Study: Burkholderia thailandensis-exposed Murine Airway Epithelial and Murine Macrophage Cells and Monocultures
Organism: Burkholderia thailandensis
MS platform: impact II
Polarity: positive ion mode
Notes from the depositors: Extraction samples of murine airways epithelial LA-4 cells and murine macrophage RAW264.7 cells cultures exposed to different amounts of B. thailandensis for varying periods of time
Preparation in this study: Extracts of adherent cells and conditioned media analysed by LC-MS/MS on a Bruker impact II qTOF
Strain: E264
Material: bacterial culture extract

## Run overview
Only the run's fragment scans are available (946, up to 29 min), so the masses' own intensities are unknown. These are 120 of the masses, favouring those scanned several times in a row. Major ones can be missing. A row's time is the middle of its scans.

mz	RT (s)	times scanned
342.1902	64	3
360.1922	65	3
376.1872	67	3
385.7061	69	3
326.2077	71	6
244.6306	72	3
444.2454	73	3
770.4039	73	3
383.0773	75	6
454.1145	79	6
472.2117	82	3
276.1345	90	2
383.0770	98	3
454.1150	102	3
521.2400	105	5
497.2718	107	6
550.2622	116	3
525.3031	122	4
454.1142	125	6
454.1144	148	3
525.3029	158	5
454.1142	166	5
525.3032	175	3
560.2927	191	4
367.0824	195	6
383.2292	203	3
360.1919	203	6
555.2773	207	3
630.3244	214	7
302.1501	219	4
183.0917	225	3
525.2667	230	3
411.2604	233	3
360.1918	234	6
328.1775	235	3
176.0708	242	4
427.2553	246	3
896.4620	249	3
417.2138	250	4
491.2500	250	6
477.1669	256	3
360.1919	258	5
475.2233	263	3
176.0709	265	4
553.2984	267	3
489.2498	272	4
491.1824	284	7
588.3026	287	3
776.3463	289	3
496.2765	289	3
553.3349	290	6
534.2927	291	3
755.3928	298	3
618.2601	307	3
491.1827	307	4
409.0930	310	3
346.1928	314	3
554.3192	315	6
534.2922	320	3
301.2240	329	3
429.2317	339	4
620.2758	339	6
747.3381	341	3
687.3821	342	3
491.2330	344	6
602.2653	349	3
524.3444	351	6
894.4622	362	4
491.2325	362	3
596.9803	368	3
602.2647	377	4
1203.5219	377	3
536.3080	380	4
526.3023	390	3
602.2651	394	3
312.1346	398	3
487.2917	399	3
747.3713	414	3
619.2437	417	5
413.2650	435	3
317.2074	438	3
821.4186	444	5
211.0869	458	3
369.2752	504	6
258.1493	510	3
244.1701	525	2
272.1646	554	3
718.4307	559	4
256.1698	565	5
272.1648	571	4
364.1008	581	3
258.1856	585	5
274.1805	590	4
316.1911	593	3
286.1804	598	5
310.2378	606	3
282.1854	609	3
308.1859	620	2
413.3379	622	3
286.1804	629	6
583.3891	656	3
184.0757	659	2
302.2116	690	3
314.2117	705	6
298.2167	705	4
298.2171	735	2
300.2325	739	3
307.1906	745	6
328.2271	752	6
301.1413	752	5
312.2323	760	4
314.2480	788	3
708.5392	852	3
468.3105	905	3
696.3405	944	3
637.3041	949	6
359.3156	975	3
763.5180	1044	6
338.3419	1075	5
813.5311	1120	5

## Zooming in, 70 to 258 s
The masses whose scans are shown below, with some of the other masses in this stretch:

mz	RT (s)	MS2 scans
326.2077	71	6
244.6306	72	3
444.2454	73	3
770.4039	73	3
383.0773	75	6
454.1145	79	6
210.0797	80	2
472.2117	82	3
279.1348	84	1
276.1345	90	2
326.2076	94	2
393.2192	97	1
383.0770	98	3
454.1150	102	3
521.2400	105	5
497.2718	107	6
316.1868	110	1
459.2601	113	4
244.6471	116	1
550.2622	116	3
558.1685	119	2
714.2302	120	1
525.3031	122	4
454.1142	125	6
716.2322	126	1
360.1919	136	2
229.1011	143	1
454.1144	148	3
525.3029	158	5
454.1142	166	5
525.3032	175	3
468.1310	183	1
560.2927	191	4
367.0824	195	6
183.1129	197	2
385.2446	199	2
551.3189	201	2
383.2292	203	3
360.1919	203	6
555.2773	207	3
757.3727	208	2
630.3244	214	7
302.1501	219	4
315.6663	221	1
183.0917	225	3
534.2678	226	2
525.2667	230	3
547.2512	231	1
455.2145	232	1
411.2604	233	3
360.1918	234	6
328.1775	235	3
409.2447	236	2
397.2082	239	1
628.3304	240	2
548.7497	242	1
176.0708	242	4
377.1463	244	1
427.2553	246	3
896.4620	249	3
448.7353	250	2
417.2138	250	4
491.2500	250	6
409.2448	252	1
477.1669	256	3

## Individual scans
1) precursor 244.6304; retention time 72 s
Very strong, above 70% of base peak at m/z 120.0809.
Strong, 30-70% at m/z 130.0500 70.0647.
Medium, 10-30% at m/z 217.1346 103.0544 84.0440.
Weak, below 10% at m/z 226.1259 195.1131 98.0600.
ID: No confident formula. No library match.

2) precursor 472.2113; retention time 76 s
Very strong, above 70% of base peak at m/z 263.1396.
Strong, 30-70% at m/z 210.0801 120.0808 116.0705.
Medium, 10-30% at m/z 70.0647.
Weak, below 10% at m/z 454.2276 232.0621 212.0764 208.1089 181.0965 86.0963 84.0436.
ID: By mass alone: 120.0808 C8H10N+, 116.0705 C5H10NO2+, 70.0647 C4H8N+. No confident formula. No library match.

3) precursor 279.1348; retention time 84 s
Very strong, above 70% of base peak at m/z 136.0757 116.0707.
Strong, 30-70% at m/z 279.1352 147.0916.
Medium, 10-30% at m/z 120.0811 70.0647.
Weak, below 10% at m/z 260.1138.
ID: Likely tyrosyl-proline, NC(Cc1ccc(O)cc1)C(=O)N1CCCC1C(=O)O or a close isomer (C14H18N2O4, [M+H]+). Likely class: Carboxylic acids and derivatives.
Peak assignments:
70.0647 C4H8N+
116.0707 C5H10NO2+ (loss of C9H9NO2)
120.0811 C8H10N+ (loss of C6H9NO4)
136.0757 C8H10NO+ (loss of C6H9NO3)
147.0916 C9H11N2+ (loss of C5H8O4)
279.1352 precursor

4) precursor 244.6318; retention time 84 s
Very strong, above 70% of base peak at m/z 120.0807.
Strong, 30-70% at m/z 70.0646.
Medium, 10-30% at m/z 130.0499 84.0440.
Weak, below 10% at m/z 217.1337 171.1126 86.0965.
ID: No confident formula. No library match.

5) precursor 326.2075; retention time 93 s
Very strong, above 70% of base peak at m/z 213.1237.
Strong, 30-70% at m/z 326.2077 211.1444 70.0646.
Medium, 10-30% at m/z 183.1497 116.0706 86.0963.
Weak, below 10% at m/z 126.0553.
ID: Tentatively Ile-Pro-Pro, CCC(C)C(N)C(=O)N1CCCC1C(=O)N1CCCC1C(=O)O or a related isomer (C16H27N3O4, [M+H]+). Likely class: Polypeptides.
Peak assignments:
70.0646 C4H8N+
86.0963 C5H12N+
116.0706 C5H10NO2+
183.1497 C10H19N2O+ (loss of C6H9NO3)
211.1444 C11H19N2O2+ (loss of C5H9NO2)
213.1237 C10H17N2O3+ (loss of C6H11NO)
326.2077 precursor

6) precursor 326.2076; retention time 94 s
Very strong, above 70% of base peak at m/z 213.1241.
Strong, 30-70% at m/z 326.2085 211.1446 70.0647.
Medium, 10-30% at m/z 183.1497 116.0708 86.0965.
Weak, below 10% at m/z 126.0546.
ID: Tentatively Ile-Pro-Pro, CCC(C)C(N)C(=O)N1CCCC1C(=O)N1CCCC1C(=O)O or a related isomer (C16H27N3O4, [M+H]+). Likely class: Polypeptides.
Peak assignments:
70.0647 C4H8N+
86.0965 C5H12N+
116.0708 C5H10NO2+
183.1497 C10H19N2O+ (loss of C6H9NO3)
211.1446 C11H19N2O2+ (loss of C5H9NO2)
213.1241 C10H17N2O3+ (loss of C6H11NO)
326.2085 precursor

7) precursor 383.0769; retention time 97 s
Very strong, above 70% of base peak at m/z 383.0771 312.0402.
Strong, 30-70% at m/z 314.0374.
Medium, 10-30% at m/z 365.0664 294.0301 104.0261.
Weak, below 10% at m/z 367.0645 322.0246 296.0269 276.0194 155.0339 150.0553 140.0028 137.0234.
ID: Likely Bactobolin, CC(N)C(=O)NC1C2C(=C(O)CC(O)C2O)C(=O)OC1(C)C(Cl)Cl (C14H20Cl2N2O6, [M+H]+). Likely class: Benzopyrans.
Chance of each structure for C14H20Cl2N2O6 [M+H]+:
0.70 Bactobolin, CC(N)C(=O)NC1C2C(=C(O)CC(O)C2O)C(=O)OC1(C)C(Cl)Cl
0.03 CC(N)C(=O)NC1C2C(=O)C(=O)C(O)C(O)C2COC1(C)C(Cl)Cl
0.27 none of these
Peak assignments:
104.0261 C4H7ClN+
137.0234 C7H5O3+
140.0028 C4H8Cl2N+
150.0553 C8H8NO2+
155.0339 C7H7O4+
276.0194 C11H12Cl2NO3+ (loss of C3H9NO3)
294.0301 C11H14Cl2NO4+ (loss of C3H7NO2)
312.0402 C11H16Cl2NO5+ from *NC1C2C(=C(O)CC(O)C2O)C(=O)OC1(C)C(Cl)Cl
322.0246 C12H14Cl2NO5+ (loss of C2H7NO)
365.0664 C14H19Cl2N2O5+ (loss of H2O)
383.0771 precursor

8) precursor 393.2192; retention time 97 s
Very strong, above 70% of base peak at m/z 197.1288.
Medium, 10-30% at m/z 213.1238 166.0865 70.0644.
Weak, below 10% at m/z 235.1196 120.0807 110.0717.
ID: By mass alone: 166.0865 C9H12NO2+, 120.0807 C8H10N+, 110.0717 C5H8N3+. No confident formula. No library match.

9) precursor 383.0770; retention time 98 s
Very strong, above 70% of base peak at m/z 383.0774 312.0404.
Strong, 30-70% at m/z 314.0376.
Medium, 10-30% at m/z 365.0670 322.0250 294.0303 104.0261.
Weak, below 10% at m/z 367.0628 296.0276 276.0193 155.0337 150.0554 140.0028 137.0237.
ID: Likely Bactobolin, CC(N)C(=O)NC1C2C(=C(O)CC(O)C2O)C(=O)OC1(C)C(Cl)Cl (C14H20Cl2N2O6, [M+H]+). Likely class: Benzopyrans.
Chance of each structure for C14H20Cl2N2O6 [M+H]+:
0.70 Bactobolin, CC(N)C(=O)NC1C2C(=C(O)CC(O)C2O)C(=O)OC1(C)C(Cl)Cl
0.03 CC(N)C(=O)NC1C2C(=O)C(=O)C(O)C(O)C2COC1(C)C(Cl)Cl
0.27 none of these
Peak assignments:
104.0261 C4H7ClN+
137.0237 C7H5O3+
140.0028 C4H8Cl2N+
150.0554 C8H8NO2+
155.0337 C7H7O4+
276.0193 C11H12Cl2NO3+ (loss of C3H9NO3)
294.0303 C11H14Cl2NO4+ (loss of C3H7NO2)
312.0404 C11H16Cl2NO5+ from *NC1C2C(=C(O)CC(O)C2O)C(=O)OC1(C)C(Cl)Cl
322.0250 C12H14Cl2NO5+ (loss of C2H7NO)
365.0670 C14H19Cl2N2O5+ (loss of H2O)
383.0774 precursor

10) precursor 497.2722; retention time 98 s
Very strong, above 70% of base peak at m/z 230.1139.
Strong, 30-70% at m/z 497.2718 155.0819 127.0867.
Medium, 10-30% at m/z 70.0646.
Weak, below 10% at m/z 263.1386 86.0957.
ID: Tentatively CCC(C)C(NC(=O)C1CCCN1C(=O)CN)C(=O)N1CCCC1C(=O)NC(CC(N)=O)C(=O)O or a related isomer (C22H36N6O7, [M+H]+). Likely class: Polypeptides.
Chance of each structure for C22H36N6O7 [M+H]+:
0.20 CCC(C)C(NC(=O)C1CCCN1C(=O)CN)C(=O)N1CCCC1C(=O)NC(CC(N)=O)C(=O)O
0.06 CC(C)CC(NC(=O)C1CCCN1C(=O)CN)C(=O)N1CCCC1C(=O)NC(CC(N)=O)C(=O)O (in silico)
0.74 none of these
Peak assignments:
70.0646 C4H8N+
86.0957 C5H12N+
127.0867 C6H11N2O+
155.0819 C7H11N2O2+
230.1139 C9H16N3O4+
263.1386 C14H19N2O3+
497.2718 precursor

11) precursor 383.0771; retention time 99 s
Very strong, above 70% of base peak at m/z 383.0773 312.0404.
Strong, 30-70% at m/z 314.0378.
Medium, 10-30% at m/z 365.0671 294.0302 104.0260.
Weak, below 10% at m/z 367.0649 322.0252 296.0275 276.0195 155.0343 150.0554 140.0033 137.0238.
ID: Likely Bactobolin, CC(N)C(=O)NC1C2C(=C(O)CC(O)C2O)C(=O)OC1(C)C(Cl)Cl (C14H20Cl2N2O6, [M+H]+). Likely class: Benzopyrans.
Chance of each structure for C14H20Cl2N2O6 [M+H]+:
0.70 Bactobolin, CC(N)C(=O)NC1C2C(=C(O)CC(O)C2O)C(=O)OC1(C)C(Cl)Cl
0.03 CC(N)C(=O)NC1C2C(=O)C(=O)C(O)C(O)C2COC1(C)C(Cl)Cl
0.27 none of these
Peak assignments:
104.0260 C4H7ClN+
137.0238 C7H5O3+
140.0033 C4H8Cl2N+
150.0554 C8H8NO2+
155.0343 C7H7O4+
276.0195 C11H12Cl2NO3+ (loss of C3H9NO3)
294.0302 C11H14Cl2NO4+ (loss of C3H7NO2)
312.0404 C11H16Cl2NO5+ from *NC1C2C(=C(O)CC(O)C2O)C(=O)OC1(C)C(Cl)Cl
322.0252 C12H14Cl2NO5+ (loss of C2H7NO)
365.0671 C14H19Cl2N2O5+ (loss of H2O)
383.0773 precursor

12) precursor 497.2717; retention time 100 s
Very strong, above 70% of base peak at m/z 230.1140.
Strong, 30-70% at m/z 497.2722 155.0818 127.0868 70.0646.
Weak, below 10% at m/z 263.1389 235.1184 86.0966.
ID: Tentatively CCC(C)C(NC(=O)C1CCCN1C(=O)CN)C(=O)N1CCCC1C(=O)NC(CC(N)=O)C(=O)O or a related isomer (C22H36N6O7, [M+H]+). Likely class: Polypeptides.
Chance of each structure for C22H36N6O7 [M+H]+:
0.20 CCC(C)C(NC(=O)C1CCCN1C(=O)CN)C(=O)N1CCCC1C(=O)NC(CC(N)=O)C(=O)O
0.06 CC(C)CC(NC(=O)C1CCCN1C(=O)CN)C(=O)N1CCCC1C(=O)NC(CC(N)=O)C(=O)O (in silico)
0.74 none of these
Peak assignments:
70.0646 C4H8N+
86.0966 C5H12N+
127.0868 C6H11N2O+
155.0818 C7H11N2O2+
230.1140 C9H16N3O4+
263.1389 C14H19N2O3+
497.2722 precursor

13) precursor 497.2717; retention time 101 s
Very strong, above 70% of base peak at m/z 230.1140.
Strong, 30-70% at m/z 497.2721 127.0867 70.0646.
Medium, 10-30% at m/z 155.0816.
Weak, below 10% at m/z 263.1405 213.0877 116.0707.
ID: Tentatively CCC(C)C(NC(=O)C1CCCN1C(=O)CN)C(=O)N1CCCC1C(=O)NC(CC(N)=O)C(=O)O or a related isomer (C22H36N6O7, [M+H]+). Likely class: Polypeptides.
Chance of each structure for C22H36N6O7 [M+H]+:
0.20 CCC(C)C(NC(=O)C1CCCN1C(=O)CN)C(=O)N1CCCC1C(=O)NC(CC(N)=O)C(=O)O
0.06 CC(C)CC(NC(=O)C1CCCN1C(=O)CN)C(=O)N1CCCC1C(=O)NC(CC(N)=O)C(=O)O (in silico)
0.74 none of these
Peak assignments:
70.0646 C4H8N+
116.0707 C5H10NO2+
127.0867 C6H11N2O+
155.0816 C7H11N2O2+
230.1140 C9H16N3O4+
497.2721 precursor

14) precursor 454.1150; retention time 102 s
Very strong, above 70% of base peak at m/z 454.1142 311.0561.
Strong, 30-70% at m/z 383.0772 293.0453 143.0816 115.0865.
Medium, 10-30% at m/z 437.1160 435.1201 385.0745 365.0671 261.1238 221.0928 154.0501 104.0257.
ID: Ion C17H26Cl2N3O7+, likely [M+H]+ of C17H25Cl2N3O7; structure open. This scan alone may not settle the call.
Chance of each structure for C17H25Cl2N3O7 [M+H]+:
0.27 CC(N)C(=O)CC(NC1C2C(C(=O)CC(O)C2O)C(=O)OC1(C)C(Cl)Cl)C(N)=O
0.04 CC(N)C(=O)NC(C)C(=O)NC1C2C(=C(O)OC1(C)C(Cl)Cl)C(=O)CC(O)C2O (in silico)
0.69 none of these
Peak assignments:
104.0257 C4H7ClN+
115.0865 C5H11N2O+
143.0816 C6H11N2O2+
154.0501 C7H8NO3+
221.0928 C11H13N2O3+
261.1238 C14H17N2O3+
293.0453 C11H15Cl2N2O3+ (loss of C6H11NO4)
311.0561 C11H17Cl2N2O4+ (loss of C6H9NO3)
365.0671 C14H19Cl2N2O5+ (loss of C3H7NO2)
383.0772 C14H21Cl2N2O6+ (loss of C3H5NO)
454.1142 precursor

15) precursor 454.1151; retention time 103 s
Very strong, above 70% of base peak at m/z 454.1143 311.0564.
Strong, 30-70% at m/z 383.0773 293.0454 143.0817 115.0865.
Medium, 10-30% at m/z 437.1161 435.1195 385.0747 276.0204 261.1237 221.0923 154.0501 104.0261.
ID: Ion C17H26Cl2N3O7+, likely [M+H]+ of C17H25Cl2N3O7; structure open. This scan alone may not settle the call.
Chance of each structure for C17H25Cl2N3O7 [M+H]+:
0.27 CC(N)C(=O)CC(NC1C2C(C(=O)CC(O)C2O)C(=O)OC1(C)C(Cl)Cl)C(N)=O
0.04 CC(N)C(=O)NC(C)C(=O)NC1C2C(=C(O)OC1(C)C(Cl)Cl)C(=O)CC(O)C2O (in silico)
0.69 none of these
Peak assignments:
104.0261 C4H7ClN+
115.0865 C5H11N2O+
143.0817 C6H11N2O2+
154.0501 C7H8NO3+
221.0923 C11H13N2O3+
261.1237 C14H17N2O3+
293.0454 C11H15Cl2N2O3+ (loss of C6H11NO4)
311.0564 C11H17Cl2N2O4+ (loss of C6H9NO3)
383.0773 C14H21Cl2N2O6+ (loss of C3H5NO)
454.1143 precursor

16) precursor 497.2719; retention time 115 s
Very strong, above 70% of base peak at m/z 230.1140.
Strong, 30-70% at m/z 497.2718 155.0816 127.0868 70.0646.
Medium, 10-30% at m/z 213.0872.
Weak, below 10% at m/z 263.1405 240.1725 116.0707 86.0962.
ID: Tentatively CCC(C)C(NC(=O)C1CCCN1C(=O)CN)C(=O)N1CCCC1C(=O)NC(CC(N)=O)C(=O)O or a related isomer (C22H36N6O7, [M+H]+). Likely class: Polypeptides.
Chance of each structure for C22H36N6O7 [M+H]+:
0.20 CCC(C)C(NC(=O)C1CCCN1C(=O)CN)C(=O)N1CCCC1C(=O)NC(CC(N)=O)C(=O)O
0.06 CC(C)CC(NC(=O)C1CCCN1C(=O)CN)C(=O)N1CCCC1C(=O)NC(CC(N)=O)C(=O)O (in silico)
0.74 none of these
Peak assignments:
70.0646 C4H8N+
86.0962 C5H12N+
127.0868 C6H11N2O+
155.0816 C7H11N2O2+
213.0872 C9H13N2O4+
230.1140 C9H16N3O4+
497.2718 precursor

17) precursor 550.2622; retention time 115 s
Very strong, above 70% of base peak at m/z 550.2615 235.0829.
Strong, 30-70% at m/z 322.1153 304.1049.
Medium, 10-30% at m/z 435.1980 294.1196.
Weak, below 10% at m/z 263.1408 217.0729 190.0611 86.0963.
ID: Tentative composition C24H36N7O8+.
Peak assignments:
86.0963 C5H12N+
190.0611 C9H8N3O2+
235.0829 C10H11N4O3+
294.1196 C12H16N5O4+
304.1049 C13H14N5O4+
322.1153 C13H16N5O5+
435.1980 C19H27N6O6+ (loss of C5H9NO2)
550.2615 precursor

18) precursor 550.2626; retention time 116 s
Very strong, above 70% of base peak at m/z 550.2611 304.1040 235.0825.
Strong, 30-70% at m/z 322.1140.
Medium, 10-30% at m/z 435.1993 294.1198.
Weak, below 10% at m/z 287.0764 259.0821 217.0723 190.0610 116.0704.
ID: Tentative composition C24H36N7O8+.
Peak assignments:
116.0704 C5H10NO2+
190.0610 C9H8N3O2+
217.0723 C10H9N4O2+
235.0825 C10H11N4O3+
294.1198 C12H16N5O4+
304.1040 C13H14N5O4+
322.1140 C13H16N5O5+
435.1993 C19H27N6O6+ (loss of C5H9NO2)
550.2611 precursor

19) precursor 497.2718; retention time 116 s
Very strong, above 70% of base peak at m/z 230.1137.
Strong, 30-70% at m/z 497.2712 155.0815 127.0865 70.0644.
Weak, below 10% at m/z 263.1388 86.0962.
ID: Tentatively CCC(C)C(NC(=O)C1CCCN1C(=O)CN)C(=O)N1CCCC1C(=O)NC(CC(N)=O)C(=O)O or a related isomer (C22H36N6O7, [M+H]+). Likely class: Polypeptides.
Chance of each structure for C22H36N6O7 [M+H]+:
0.20 CCC(C)C(NC(=O)C1CCCN1C(=O)CN)C(=O)N1CCCC1C(=O)NC(CC(N)=O)C(=O)O
0.06 CC(C)CC(NC(=O)C1CCCN1C(=O)CN)C(=O)N1CCCC1C(=O)NC(CC(N)=O)C(=O)O (in silico)
0.74 none of these
Peak assignments:
70.0644 C4H8N+
86.0962 C5H12N+
127.0865 C6H11N2O+
155.0815 C7H11N2O2+
230.1137 C9H16N3O4+
263.1388 C14H19N2O3+
497.2712 precursor

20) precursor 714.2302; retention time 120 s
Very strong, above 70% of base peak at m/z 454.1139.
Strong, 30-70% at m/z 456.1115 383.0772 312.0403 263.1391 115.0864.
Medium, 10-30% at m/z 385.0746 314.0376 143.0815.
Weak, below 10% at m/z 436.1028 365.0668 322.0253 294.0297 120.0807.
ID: By mass alone: 143.0815 C6H11N2O2+, 120.0807 C8H10N+, 115.0864 C5H11N2O+. No confident formula. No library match.

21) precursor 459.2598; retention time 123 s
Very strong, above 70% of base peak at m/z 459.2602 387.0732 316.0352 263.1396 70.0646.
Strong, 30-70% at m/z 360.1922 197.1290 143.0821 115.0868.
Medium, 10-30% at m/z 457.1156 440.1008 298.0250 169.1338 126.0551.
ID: Ion C24H35N4O5+, likely [M+H]+ of C24H34N4O5; structure open. Likely class: Polypeptides.
Chance of each structure for C24H34N4O5 [M+H]+:
0.19 CC(C)C(N)C(=O)N1CCCC1C(=O)N1CCCC1C(=O)NC(Cc1ccccc1)C(=O)O (in silico)
0.81 none of these
Peak assignments:
70.0646 C4H8N+
115.0868 C5H11N2O+
126.0551 C6H8NO2+
143.0821 C6H11N2O2+
169.1338 C9H17N2O+
197.1290 C10H17N2O2+
263.1396 C14H19N2O3+ (loss of C10H16N2O2)
360.1922 C19H26N3O4+ (loss of C5H9NO)
459.2602 precursor

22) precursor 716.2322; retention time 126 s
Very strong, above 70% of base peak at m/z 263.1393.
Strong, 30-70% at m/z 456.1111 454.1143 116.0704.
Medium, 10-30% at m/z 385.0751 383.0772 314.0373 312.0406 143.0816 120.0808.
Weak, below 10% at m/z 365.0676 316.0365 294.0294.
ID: By mass alone: 143.0816 C6H11N2O2+, 120.0808 C8H10N+, 116.0704 C5H10NO2+. No confident formula. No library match.

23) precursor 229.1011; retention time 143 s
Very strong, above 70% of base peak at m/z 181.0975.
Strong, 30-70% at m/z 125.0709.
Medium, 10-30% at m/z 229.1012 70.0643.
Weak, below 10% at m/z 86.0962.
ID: Tentatively cyclo(methionylpropyl), CSCCC1NC(=O)C2CCCN2C1=O or a related isomer (C10H16N2O2S, [M+H]+).
Peak assignments:
70.0643 C4H8N+ (loss of C6H9NO2S)
86.0962 C5H12N+ (loss of C5H5NO2S)
125.0709 C6H9N2O+ (loss of C4H8OS)
181.0975 C9H13N2O2+ (loss of CH4S)
229.1012 precursor

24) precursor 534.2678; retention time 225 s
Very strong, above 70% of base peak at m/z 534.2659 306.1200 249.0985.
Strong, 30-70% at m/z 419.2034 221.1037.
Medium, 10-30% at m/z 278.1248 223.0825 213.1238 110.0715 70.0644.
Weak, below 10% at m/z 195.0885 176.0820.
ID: Ion C24H36N7O7+, likely [M+H]+ of C24H35N7O7; structure open. Likely class: Polypeptides.
Chance of each structure for C24H35N7O7 [M+H]+:
0.08 CC(C)CC(NC(=O)CNC(=O)C(Cc1cnc[nH]1)NC(=O)C1CCC(=O)N1)C(=O)N1CCCC1C(=O)O (in silico)
0.05 CCC(C)C(NC(=O)CNC(=O)C(Cc1cnc[nH]1)NC(=O)C1CCC(=O)N1)C(=O)N1CCCC1C(=O)O (in silico)
0.87 none of these
Peak assignments:
70.0644 C4H8N+
110.0715 C5H8N3+
176.0820 C9H10N3O+
213.1238 C10H17N2O3+
221.1037 C10H13N4O2+
223.0825 C9H11N4O3+
249.0985 C11H13N4O3+
278.1248 C12H16N5O3+
306.1200 C13H16N5O4+
419.2034 C19H27N6O5+ (loss of C5H9NO2)
534.2659 precursor

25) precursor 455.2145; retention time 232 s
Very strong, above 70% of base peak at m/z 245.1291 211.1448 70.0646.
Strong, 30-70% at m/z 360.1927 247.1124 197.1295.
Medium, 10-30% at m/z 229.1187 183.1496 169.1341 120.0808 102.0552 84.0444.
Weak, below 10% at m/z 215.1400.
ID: By mass alone: 120.0808 C8H10N+, 102.0552 C4H8NO2+, 84.0444 C4H6NO+. No confident formula. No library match.

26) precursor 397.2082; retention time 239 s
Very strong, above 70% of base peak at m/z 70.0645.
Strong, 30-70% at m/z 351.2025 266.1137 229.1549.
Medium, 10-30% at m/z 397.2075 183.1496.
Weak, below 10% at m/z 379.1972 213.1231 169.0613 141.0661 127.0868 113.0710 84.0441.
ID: Ion C18H29N4O6+, likely [M+H]+ of C18H28N4O6; structure open. Likely class: Polypeptides.
Chance of each structure for C18H28N4O6 [M+H]+:
0.11 CCC(C)C(NC(=O)C1CCCN1C(=O)CNC(=O)C1CCC(=O)N1)C(=O)O (in silico)
0.03 CC(C)CC(NC(=O)C1CCCN1C(=O)CNC(=O)C1CCC(=O)N1)C(=O)O (in silico)
0.86 none of these
Peak assignments:
70.0645 C4H8N+
84.0441 C4H6NO+
127.0868 C6H11N2O+
141.0661 C6H9N2O2+
169.0613 C7H9N2O3+
183.1496 C10H19N2O+
229.1549 C11H21N2O3+ (loss of C7H8N2O3)
266.1137 C12H16N3O4+ (loss of C6H13NO2)
351.2025 C17H27N4O4+ (loss of CH2O2)
379.1972 C18H27N4O5+ (loss of H2O)
397.2075 precursor

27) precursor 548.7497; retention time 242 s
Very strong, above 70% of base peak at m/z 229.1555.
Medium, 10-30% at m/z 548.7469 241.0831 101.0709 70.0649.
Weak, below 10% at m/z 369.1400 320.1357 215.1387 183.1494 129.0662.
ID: By mass alone: 101.0709 C4H9N2O+, 70.0649 C4H8N+. No confident formula. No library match.

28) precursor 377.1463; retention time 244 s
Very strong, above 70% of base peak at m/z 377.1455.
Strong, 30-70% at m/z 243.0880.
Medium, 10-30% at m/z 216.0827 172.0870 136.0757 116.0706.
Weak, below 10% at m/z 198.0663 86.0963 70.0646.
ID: Likely Riboflavin, Cc1cc2nc3c(=O)[nH]c(=O)nc-3n(CC(O)C(O)C(O)CO)c2cc1C (C17H20N4O6, [M+H]+). Likely class: Pteridines and derivatives.
Chance of each structure for C17H20N4O6 [M+H]+:
0.70 Riboflavin, Cc1cc2nc3c(=O)[nH]c(=O)nc-3n(CC(O)C(O)C(O)CO)c2cc1C
0.10 Cc1cc2nc3[nH]c(=O)n(CC(O)C(O)C(O)CO)c(=O)c3nc2cc1C
0.05 Cc1cccc2c1nc1c(=O)n(C)c(=O)nc-1n2CC(O)C(O)C(O)CO
0.04 Cc1cc2nc(-c3nnco3)c(=O)n(CC(O)C(O)C(O)CO)c2cc1C
0.11 none of these
Peak assignments:
70.0646 C4H8N+
116.0706 C5H10NO2+
136.0757 C8H10NO+
172.0870 C10H10N3+
198.0663 C11H8N3O+ (loss of C6H13NO5)
243.0880 C12H11N4O2+ from *n1c2nc(=O)[nH]c(=O)c-2nc2cc(C)c(C)cc21
377.1455 precursor

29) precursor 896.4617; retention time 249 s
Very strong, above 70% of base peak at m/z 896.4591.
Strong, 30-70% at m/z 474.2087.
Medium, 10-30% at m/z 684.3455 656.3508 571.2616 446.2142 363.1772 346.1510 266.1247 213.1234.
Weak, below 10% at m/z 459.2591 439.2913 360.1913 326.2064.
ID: Tentative composition C42H62N11O11+.
Peak assignments:
213.1234 C10H17N2O3+
266.1247 C11H16N5O3+
346.1510 C16H20N5O4+
360.1913 C19H26N3O4+
363.1772 C16H23N6O4+
684.3455 C32H46N9O8+
896.4591 precursor

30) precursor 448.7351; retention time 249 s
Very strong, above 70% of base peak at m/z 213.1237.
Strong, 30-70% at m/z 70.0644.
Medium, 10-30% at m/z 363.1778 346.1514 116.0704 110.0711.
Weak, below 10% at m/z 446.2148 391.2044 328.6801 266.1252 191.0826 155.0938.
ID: By mass alone: 116.0704 C5H10NO2+, 110.0711 C5H8N3+. No confident formula. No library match.

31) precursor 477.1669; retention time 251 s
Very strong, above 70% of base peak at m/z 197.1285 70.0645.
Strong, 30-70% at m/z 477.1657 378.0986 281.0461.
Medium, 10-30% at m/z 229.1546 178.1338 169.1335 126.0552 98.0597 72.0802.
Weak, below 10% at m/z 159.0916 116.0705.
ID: By mass alone: 169.1335 C9H17N2O+, 159.0916 C10H11N2+, 126.0552 C6H8NO2+, 116.0705 C5H10NO2+, 98.0597 C5H8NO+. No confident formula. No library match.

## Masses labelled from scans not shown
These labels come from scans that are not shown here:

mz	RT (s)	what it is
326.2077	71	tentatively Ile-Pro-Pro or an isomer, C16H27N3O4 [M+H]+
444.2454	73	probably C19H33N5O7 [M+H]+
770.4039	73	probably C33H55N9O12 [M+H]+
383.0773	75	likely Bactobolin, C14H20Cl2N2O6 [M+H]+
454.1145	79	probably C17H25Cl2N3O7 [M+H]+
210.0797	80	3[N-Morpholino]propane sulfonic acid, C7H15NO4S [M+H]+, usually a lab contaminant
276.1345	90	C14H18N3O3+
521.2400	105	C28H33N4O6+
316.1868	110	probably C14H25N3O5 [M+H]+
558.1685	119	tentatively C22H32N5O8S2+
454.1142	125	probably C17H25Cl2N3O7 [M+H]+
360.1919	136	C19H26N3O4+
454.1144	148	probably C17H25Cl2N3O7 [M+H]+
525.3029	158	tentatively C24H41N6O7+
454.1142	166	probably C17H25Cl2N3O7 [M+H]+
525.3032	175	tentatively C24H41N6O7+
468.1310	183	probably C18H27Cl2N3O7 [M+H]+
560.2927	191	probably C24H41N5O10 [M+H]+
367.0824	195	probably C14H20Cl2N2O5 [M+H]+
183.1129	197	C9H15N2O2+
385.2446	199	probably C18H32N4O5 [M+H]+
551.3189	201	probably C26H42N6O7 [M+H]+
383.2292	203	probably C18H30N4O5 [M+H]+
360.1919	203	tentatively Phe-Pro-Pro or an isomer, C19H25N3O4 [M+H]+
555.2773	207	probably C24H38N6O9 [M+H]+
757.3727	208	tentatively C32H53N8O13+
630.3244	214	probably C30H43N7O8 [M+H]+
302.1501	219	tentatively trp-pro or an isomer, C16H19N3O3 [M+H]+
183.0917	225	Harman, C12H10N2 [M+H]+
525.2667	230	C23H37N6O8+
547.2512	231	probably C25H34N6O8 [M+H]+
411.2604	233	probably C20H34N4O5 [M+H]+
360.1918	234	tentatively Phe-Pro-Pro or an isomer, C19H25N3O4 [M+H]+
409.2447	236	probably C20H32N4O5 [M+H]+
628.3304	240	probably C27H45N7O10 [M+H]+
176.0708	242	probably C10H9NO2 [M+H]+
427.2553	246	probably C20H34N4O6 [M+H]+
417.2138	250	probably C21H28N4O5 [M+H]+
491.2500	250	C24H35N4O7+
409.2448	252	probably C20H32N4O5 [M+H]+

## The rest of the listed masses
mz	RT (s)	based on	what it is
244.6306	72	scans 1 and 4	not assigned
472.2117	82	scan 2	not assigned
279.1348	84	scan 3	likely tyrosyl-proline or an isomer, C14H18N2O4 [M+H]+
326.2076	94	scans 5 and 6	tentatively Ile-Pro-Pro or an isomer, C16H27N3O4 [M+H]+
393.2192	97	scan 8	not assigned
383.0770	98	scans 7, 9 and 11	likely Bactobolin, C14H20Cl2N2O6 [M+H]+
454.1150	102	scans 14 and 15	probably C17H25Cl2N3O7 [M+H]+
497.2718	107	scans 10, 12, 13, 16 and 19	tentatively CCC(C)C(NC(=O)C1CCCN1C(=O)CN)C(=O)N1CCCC1C(=O)NC(CC(N)=O)C(=O)O or an isomer, C22H36N6O7 [M+H]+
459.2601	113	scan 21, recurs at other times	probably C24H34N4O5 [M+H]+ (perhaps background, or a peak's tail)
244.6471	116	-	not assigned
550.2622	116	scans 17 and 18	tentatively C24H36N7O8+
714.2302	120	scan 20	not assigned
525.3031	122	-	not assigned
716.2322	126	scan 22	not assigned
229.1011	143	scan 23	tentatively cyclo(methionylpropyl) or an isomer, C10H16N2O2S [M+H]+
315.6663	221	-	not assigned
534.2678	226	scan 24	probably C24H35N7O7 [M+H]+
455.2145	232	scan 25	not assigned
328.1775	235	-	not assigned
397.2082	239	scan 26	probably C18H28N4O6 [M+H]+
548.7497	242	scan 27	not assigned
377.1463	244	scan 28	likely Riboflavin, C17H20N4O6 [M+H]+
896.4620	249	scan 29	tentatively C42H62N11O11+
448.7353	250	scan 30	not assigned
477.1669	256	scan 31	not assigned